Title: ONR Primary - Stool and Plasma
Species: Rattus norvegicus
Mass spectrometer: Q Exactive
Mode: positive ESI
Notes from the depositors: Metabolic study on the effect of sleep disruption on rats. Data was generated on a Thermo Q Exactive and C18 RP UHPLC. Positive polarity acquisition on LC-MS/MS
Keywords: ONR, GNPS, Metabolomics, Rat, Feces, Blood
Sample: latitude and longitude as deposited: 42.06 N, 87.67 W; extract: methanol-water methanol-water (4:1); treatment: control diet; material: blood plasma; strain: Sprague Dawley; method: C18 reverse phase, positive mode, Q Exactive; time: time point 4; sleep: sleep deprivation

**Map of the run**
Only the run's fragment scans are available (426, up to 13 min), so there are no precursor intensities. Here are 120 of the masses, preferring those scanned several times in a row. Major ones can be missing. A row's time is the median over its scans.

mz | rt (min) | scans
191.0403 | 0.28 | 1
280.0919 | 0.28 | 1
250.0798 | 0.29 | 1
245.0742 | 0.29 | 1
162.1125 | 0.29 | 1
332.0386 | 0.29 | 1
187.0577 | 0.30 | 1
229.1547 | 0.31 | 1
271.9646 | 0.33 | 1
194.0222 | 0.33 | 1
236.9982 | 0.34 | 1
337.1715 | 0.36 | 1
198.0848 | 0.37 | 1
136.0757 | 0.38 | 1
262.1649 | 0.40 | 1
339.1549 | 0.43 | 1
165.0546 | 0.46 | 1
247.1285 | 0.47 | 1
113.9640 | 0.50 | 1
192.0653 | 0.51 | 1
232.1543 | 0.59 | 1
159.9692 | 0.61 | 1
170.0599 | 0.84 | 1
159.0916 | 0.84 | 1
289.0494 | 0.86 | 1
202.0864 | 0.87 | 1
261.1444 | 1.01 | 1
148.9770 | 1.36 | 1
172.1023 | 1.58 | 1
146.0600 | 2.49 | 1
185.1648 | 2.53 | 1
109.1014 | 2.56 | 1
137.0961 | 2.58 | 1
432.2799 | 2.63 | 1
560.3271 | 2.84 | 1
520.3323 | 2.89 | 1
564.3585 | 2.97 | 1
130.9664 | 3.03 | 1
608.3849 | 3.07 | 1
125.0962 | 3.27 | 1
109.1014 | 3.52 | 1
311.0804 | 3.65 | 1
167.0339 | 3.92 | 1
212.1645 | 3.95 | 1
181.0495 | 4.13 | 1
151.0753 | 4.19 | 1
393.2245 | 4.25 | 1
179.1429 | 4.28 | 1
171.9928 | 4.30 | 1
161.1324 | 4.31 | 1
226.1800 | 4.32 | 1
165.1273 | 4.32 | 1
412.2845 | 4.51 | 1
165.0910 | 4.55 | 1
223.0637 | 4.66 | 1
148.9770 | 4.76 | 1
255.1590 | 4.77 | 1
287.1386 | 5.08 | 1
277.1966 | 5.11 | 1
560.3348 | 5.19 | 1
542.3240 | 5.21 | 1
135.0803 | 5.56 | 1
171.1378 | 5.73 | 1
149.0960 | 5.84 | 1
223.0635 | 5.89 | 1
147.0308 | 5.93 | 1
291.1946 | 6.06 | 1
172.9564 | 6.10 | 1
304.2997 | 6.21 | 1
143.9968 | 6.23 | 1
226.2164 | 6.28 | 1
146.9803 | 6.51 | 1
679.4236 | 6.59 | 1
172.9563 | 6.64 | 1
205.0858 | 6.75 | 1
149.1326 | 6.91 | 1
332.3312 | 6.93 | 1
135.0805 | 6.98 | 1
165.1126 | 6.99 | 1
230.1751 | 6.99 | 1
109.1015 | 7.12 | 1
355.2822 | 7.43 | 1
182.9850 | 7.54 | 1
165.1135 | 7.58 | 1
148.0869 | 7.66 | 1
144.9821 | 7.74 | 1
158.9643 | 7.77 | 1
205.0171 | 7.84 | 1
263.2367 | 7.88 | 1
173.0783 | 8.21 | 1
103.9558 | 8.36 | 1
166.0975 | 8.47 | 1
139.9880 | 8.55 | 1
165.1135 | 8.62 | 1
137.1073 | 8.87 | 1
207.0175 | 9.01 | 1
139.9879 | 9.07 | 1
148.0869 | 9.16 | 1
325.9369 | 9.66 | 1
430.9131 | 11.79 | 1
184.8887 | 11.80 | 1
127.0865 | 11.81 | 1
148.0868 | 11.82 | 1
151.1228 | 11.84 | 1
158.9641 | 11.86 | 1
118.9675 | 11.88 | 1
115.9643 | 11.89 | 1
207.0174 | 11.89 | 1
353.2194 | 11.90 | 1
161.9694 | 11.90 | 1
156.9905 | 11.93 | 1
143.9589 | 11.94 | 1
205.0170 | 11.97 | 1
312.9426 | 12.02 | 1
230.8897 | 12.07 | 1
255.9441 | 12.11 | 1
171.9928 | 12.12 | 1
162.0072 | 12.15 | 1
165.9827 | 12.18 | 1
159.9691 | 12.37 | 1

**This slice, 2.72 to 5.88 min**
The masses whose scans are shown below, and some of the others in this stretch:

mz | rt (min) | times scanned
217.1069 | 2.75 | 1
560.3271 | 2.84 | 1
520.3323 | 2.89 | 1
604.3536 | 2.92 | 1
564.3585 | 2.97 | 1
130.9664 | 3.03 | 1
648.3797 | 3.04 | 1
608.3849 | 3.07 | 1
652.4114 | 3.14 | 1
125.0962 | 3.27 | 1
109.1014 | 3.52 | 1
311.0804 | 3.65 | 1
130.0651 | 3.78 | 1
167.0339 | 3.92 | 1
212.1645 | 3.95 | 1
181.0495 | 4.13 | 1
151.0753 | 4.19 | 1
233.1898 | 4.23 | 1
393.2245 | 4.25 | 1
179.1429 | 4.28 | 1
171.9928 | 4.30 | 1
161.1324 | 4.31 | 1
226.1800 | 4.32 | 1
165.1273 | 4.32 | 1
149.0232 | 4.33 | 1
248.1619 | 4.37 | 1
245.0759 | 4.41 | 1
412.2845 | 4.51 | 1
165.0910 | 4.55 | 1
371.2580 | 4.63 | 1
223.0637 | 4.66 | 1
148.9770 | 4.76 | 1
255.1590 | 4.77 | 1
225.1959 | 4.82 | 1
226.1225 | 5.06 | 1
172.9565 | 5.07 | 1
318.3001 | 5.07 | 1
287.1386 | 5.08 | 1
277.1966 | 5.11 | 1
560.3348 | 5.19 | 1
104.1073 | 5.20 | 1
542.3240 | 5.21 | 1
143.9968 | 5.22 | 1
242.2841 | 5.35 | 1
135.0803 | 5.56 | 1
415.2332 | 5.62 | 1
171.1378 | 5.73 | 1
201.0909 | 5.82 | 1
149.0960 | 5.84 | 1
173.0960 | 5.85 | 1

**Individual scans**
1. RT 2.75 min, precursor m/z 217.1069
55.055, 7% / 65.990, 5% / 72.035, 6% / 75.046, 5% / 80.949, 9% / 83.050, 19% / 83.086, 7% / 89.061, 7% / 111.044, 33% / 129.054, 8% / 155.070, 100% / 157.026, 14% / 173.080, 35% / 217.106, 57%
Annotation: Fragments with one fitting formula: 155.070 C8H11O3+, 129.054 C6H9O3+, 111.044 C6H7O2+, 83.086 C6H11+. Formula: undetermined. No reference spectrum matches.

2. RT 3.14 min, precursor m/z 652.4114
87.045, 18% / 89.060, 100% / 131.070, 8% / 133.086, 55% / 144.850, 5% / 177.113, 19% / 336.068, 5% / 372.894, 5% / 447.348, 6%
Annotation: Likely HO-PEG14-OH, OCCOCCOCCOCCOCCOCCOCCOCCOCCOCCOCCOCCOCCOCCO (C28H58O15, [M+NH4]+). (p = 0.85). Likely class: Organooxygen compounds.
Ranked candidates for C28H58O15 [M+NH4]+: HO-PEG14-OH, OCCOCCOCCOCCOCCOCCOCCOCCOCCOCCOCCOCCOCCOCCO (0.85); not listed (0.15)
Fragment ions: m/z 87.045 C4H7O2+; m/z 89.060 C4H9O2+ (piece *CCOCCO); m/z 131.070 C6H11O3+; m/z 133.086 C6H13O3+ (piece *CCOCCOCCO); m/z 177.113 C8H17O4+ (piece *CCOCCOCCOCCO)

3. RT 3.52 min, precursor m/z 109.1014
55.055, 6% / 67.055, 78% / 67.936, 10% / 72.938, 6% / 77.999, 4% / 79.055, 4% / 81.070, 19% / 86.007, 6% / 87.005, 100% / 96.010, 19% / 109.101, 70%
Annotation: The ion is C8H13+.

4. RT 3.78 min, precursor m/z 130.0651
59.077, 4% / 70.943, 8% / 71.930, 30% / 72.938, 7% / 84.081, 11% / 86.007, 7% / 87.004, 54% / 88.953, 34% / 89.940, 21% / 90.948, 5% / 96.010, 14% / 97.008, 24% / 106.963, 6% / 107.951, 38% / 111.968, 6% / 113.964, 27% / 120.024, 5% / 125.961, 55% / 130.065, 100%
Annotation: Ion formula probably C9H8N+. Possibly formed in the source. Some main peaks are unassigned, so the spectrum may be mixed.

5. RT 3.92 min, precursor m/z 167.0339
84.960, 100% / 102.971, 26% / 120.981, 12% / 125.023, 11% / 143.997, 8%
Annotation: Likely inorganic or metal-containing ion. (p = 0.80)

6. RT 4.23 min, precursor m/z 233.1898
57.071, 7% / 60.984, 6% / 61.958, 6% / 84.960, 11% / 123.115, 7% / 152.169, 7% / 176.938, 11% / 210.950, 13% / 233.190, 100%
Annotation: The ion is C16H25O+. This scan alone may not settle the call.

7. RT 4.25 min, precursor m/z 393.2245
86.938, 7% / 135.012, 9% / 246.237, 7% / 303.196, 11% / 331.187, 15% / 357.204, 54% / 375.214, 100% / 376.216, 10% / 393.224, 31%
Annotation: [M+Na]+ of C20H34O6; best candidate, uncertain: TXB2, CCCCCC(O)C=CC1OC(O)CC(O)C1CC=CCCCC(=O)O. (p = 0.53). Likely class: Fatty Acyls.
Ranked candidates for C20H34O6 [M+Na]+: TXB2, CCCCCC(O)C=CC1OC(O)CC(O)C1CC=CCCCC(=O)O (0.53); 6-keto-PGF1a, CCCCCC(O)C=CC1C(O)CC(O)C1CC(=O)CCCCC(=O)O (0.08); not listed (0.39)
Fragment ions: m/z 303.196 C19H27O3+; m/z 375.214 C20H32NaO5+ loss of H2O; m/z 393.224 C20H34NaO6+ (precursor)

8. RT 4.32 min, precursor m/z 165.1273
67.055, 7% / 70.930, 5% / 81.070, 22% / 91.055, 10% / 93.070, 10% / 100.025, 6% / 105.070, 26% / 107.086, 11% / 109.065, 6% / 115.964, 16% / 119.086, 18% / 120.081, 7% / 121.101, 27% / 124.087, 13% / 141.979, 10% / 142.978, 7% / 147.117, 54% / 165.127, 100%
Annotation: Neutral losses: H2O to 147.117, C2H6O to 119.086, C4H8 to 109.065. Candidate ion formulas, none certain: C11H17O+ 0.96. Top candidate: [M+H]+ of C11H16O. If C11H17O+: assigned product ions: 147.117 C11H15+, 121.101 C9H13+, 119.086 C9H11+, 109.065 C7H9O+, 107.086 C8H11+, 105.070 C8H9+, 93.070 C7H9+, 91.055 C7H7+, 81.070 C6H9+, 67.055 C5H7+. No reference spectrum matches.

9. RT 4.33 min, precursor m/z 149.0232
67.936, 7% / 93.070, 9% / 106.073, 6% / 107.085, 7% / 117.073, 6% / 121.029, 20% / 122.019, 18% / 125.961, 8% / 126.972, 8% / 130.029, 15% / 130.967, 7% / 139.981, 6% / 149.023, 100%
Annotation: Ion formula probably C8H5O3+.

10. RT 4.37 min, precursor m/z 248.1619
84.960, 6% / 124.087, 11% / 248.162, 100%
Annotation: The ion is C13H23NNaO2+. Another ion of the same compound would help confirm this.

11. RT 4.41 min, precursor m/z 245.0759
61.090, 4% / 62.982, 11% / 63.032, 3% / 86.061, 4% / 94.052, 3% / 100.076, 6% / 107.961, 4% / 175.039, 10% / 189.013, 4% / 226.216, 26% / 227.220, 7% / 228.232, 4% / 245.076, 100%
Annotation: Neutral losses: C4H8 to 189.013. Fragments with one fitting formula: 100.076 C5H10NO+. Formula: undetermined. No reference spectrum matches.

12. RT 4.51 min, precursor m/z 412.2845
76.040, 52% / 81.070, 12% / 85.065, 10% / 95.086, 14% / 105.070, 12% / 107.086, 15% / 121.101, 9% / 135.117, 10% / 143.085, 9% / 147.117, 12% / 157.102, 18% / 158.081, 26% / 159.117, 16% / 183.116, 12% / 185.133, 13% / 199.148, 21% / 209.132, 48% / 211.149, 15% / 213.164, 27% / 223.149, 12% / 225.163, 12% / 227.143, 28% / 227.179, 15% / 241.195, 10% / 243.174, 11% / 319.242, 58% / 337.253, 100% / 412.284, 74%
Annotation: Ion C26H38NO3+, likely [M+H-2H2O]+ of C26H41NO5; structure open. (p = 0.89). Likely class: Steroids and steroid derivatives.
Fragment ions: m/z 76.040 C2H6NO2+; m/z 81.070 C6H9+; m/z 85.065 C5H9O+; m/z 95.086 C7H11+; m/z 105.070 C8H9+; m/z 107.086 C8H11+; m/z 121.101 C9H13+; m/z 135.117 C10H15+; m/z 143.085 C11H11+; m/z 147.117 C11H15+; m/z 157.102 C12H13+; m/z 158.081 C7H12NO3+; m/z 159.117 C12H15+; m/z 183.116 C14H15+; m/z 185.133 C14H17+; m/z 199.148 C15H19+; m/z 209.132 C16H17+; m/z 211.149 C16H19+; m/z 213.164 C16H21+; m/z 223.149 C17H19+; m/z 227.143 C16H19O+; m/z 227.179 C17H23+; m/z 241.195 C18H25+; m/z 243.174 C17H23O+; m/z 319.242 C24H31+ loss of C2H7NO3; m/z 337.253 C24H33O+ loss of C2H5NO2; m/z 412.284 C26H38NO3+ (precursor)

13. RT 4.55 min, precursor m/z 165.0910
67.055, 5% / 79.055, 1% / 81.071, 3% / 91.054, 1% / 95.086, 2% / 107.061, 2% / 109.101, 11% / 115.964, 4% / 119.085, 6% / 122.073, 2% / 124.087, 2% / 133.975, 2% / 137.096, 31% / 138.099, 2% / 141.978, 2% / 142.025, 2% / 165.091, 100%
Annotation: Ion C10H13O2+, likely [M+H]+ of C10H12O2; structure open. (p = 0.83).
Ranked candidates for C10H12O2 [M+H]+: Duroquinone, CC1=C(C)C(=O)C(C)=C(C)C1=O (0.36); not listed (0.64)
Fragment ions: m/z 67.055 C5H7+ loss of C5H6O2; m/z 79.055 C6H7+ loss of C4H6O2; m/z 81.071 C6H9+ loss of C4H4O2; m/z 91.054 C7H7+ loss of C3H6O2; m/z 95.086 C7H11+ loss of C3H2O2; m/z 109.101 C8H13+ loss of C2O2; m/z 119.085 C9H11+ loss of CH2O2; m/z 137.096 C9H13O+ loss of CO; m/z 165.091 C10H13O2+ (precursor)

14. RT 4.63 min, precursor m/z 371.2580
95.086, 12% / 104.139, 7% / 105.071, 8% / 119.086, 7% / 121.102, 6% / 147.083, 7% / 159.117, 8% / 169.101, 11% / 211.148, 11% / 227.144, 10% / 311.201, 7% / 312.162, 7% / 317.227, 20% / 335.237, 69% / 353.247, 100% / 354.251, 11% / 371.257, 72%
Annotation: The ion is C24H35O3+. (p = 1.00). Likely class: Steroids and steroid derivatives.
Fragment ions: m/z 95.086 C7H11+; m/z 105.071 C8H9+; m/z 119.086 C9H11+; m/z 121.102 C9H13+; m/z 159.117 C12H15+; m/z 169.101 C13H13+; m/z 211.148 C16H19+; m/z 227.144 C16H19O+; m/z 311.201 C21H27O2+ loss of C3H8O; m/z 317.227 C24H29+ loss of 3 H2O; m/z 335.237 C24H31O+ loss of 2 H2O; m/z 371.257 C24H35O3+ (precursor)

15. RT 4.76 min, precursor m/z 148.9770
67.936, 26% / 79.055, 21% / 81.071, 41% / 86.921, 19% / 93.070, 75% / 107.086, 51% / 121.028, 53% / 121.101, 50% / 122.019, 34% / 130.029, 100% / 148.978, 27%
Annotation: Formula: undetermined. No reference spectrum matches.

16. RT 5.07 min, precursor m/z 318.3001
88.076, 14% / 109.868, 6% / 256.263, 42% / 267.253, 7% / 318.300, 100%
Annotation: Ion C18H40NO3+, likely [M+H]+ of C18H39NO3; structure open. (p = 0.77).
Fragment ions: m/z 88.076 C4H10NO+; m/z 256.263 C16H34NO+ loss of C2H6O2; m/z 318.300 C18H40NO3+ (precursor)

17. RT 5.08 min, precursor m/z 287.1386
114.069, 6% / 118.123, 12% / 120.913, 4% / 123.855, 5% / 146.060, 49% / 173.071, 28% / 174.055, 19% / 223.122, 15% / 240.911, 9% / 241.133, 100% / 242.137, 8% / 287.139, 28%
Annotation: [M+H]+ of C16H18N2O3; a weak lead is 3-methyl-2-(quinoline-2-carbonylamino)pentanoic acid, CCC(C)C(NC(=O)c1ccc2ccccc2n1)C(=O)O or something close to it. (p = 0.63).
Ranked candidates for C16H18N2O3 [M+H]+: 3-methyl-2-(quinoline-2-carbonylamino)pentanoic acid, CCC(C)C(NC(=O)c1ccc2ccccc2n1)C(=O)O (0.23); not listed (0.77)
Fragment ions: m/z 146.060 C9H8NO+; m/z 173.071 C10H9N2O+; m/z 174.055 C10H8NO2+; m/z 223.122 C15H15N2+ loss of CH2O2 + H2O; m/z 241.133 C15H17N2O+ loss of CH2O2; m/z 287.139 C16H19N2O3+ (precursor)

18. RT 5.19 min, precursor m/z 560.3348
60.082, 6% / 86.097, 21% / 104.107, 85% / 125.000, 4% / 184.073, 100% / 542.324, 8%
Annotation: Ion C28H51NO8P+, likely [M+H]+ of C28H50NO8P; structure open. (p = 0.98). Likely class: Glycerophospholipids.
Fragment ions: m/z 60.082 C3H10N+; m/z 86.097 C5H12N+; m/z 104.107 C5H14NO+; m/z 125.000 C2H6O4P+; m/z 184.073 C5H15NO4P+; m/z 542.324 C28H49NO7P+ loss of H2O

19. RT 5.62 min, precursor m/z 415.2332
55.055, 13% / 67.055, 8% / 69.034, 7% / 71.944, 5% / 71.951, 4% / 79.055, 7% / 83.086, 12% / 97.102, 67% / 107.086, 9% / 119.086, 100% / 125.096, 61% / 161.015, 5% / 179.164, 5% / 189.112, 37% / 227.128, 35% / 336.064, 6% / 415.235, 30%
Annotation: The ion is C21H35O8+. This scan alone may not settle the call. (p = 0.91).
Fragment ions: m/z 55.055 C4H7+; m/z 67.055 C5H7+; m/z 69.034 C4H5O+; m/z 79.055 C6H7+; m/z 83.086 C6H11+; m/z 97.102 C7H13+; m/z 107.086 C8H11+; m/z 119.086 C9H11+; m/z 125.096 C8H13O+; m/z 189.112 C9H17O4+; m/z 227.128 C12H19O4+; m/z 415.235 C21H35O8+ (precursor)

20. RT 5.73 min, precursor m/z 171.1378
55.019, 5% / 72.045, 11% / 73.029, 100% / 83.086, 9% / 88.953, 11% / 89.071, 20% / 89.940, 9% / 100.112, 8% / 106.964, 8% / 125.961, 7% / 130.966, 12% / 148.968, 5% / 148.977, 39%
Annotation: Likely the lipid FA 10:1 (C10H18O2, [M+H]+). (p = 0.74).
Fragment ions: m/z 55.019 C3H3O+; m/z 73.029 C3H5O2+ loss of C7H14; m/z 83.086 C6H11+ loss of C4H8O2

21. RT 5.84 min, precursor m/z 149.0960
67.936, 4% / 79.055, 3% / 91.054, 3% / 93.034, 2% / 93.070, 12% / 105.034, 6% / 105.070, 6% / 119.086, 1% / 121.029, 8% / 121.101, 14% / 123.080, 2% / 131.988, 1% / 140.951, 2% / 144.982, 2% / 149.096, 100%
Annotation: Ion C10H13O+, likely [M+H]+ of C10H12O; structure open. (p = 0.70).
Ranked candidates for C10H12O [M+H]+: Mesitaldehyde, Cc1cc(C)c(C=O)c(C)c1 (0.09); Cuminaldehyde, CC(C)c1ccc(C=O)cc1 (0.03); 2,4,5-trimethylbenzaldehyde, Cc1cc(C)c(C=O)cc1C (0.03); not listed (0.85)
Fragment ions: m/z 79.055 C6H7+ loss of C4H6O; m/z 91.054 C7H7+ loss of C3H6O; m/z 93.034 C6H5O+ loss of C4H8; m/z 93.070 C7H9+ loss of C3H4O; m/z 105.034 C7H5O+ loss of C3H8; m/z 105.070 C8H9+ loss of C2H4O; m/z 119.086 C9H11+ loss of CH2O; m/z 121.101 C9H13+ loss of CO; m/z 123.080 C8H11O+ loss of C2H2; m/z 149.096 C10H13O+ (precursor)

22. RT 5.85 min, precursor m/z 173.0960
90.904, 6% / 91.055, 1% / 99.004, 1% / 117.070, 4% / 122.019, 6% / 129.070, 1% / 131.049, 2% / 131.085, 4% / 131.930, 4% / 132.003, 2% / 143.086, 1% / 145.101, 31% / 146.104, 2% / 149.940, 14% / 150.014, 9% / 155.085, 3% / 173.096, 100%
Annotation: The ion is C12H13O+.

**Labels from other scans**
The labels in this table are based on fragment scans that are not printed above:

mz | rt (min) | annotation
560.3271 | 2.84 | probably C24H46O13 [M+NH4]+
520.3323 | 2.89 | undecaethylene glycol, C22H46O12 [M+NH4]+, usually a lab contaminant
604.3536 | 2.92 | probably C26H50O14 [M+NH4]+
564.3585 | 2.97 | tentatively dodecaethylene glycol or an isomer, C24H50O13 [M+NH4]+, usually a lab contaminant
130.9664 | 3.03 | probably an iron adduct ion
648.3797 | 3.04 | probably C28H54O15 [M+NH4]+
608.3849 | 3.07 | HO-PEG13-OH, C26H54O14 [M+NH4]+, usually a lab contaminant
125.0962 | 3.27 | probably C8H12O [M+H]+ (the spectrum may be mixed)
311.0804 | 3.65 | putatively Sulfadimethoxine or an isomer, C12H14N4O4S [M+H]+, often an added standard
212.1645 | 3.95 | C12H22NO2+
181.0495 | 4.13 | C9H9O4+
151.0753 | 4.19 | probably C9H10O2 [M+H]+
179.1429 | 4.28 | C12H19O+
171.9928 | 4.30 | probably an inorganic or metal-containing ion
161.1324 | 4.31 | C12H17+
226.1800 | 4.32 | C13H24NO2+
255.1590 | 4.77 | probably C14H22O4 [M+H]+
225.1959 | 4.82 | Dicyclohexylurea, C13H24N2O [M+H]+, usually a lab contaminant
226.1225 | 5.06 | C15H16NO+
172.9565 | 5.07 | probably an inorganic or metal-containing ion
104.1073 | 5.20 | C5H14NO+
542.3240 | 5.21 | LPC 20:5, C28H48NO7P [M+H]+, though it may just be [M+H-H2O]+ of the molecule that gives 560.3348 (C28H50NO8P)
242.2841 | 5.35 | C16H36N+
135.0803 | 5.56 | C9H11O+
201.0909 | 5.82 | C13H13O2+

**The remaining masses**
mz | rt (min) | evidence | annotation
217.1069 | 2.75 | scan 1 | unknown
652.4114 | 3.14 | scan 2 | likely HO-PEG14-OH, C28H58O15 [M+NH4]+, usually a lab contaminant
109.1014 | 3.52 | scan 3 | probably C8H13+
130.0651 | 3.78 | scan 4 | tentatively C9H8N+ (the spectrum may be mixed)
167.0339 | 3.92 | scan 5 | probably an inorganic or metal-containing ion
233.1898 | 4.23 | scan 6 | probably C16H25O+
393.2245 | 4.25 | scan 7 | tentatively TXB2, C20H34O6 [M+Na]+
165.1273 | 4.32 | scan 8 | unknown
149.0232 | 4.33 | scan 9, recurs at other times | tentatively C8H5O3+ (perhaps background, or a peak's tail)
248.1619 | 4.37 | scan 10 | probably C13H23NNaO2+
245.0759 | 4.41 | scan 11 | unknown
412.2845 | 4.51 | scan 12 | probably C26H41NO5 [M+H-2H2O]+
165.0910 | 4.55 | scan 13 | probably C10H12O2 [M+H]+
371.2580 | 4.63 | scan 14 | C24H35O3+
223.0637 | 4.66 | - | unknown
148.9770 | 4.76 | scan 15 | unknown
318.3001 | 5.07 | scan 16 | probably C18H39NO3 [M+H]+
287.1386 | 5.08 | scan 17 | tentatively 3-methyl-2-(quinoline-2-carbonylamino)pentanoic acid or an isomer, C16H18N2O3 [M+H]+
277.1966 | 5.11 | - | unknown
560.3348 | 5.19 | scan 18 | probably C28H50NO8P [M+H]+
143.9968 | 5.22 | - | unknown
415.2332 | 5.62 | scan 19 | probably C21H35O8+
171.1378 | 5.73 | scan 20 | likely FA 10:1, C10H18O2 [M+H]+
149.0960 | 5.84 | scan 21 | probably C10H12O [M+H]+
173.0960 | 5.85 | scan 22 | probably C12H13O+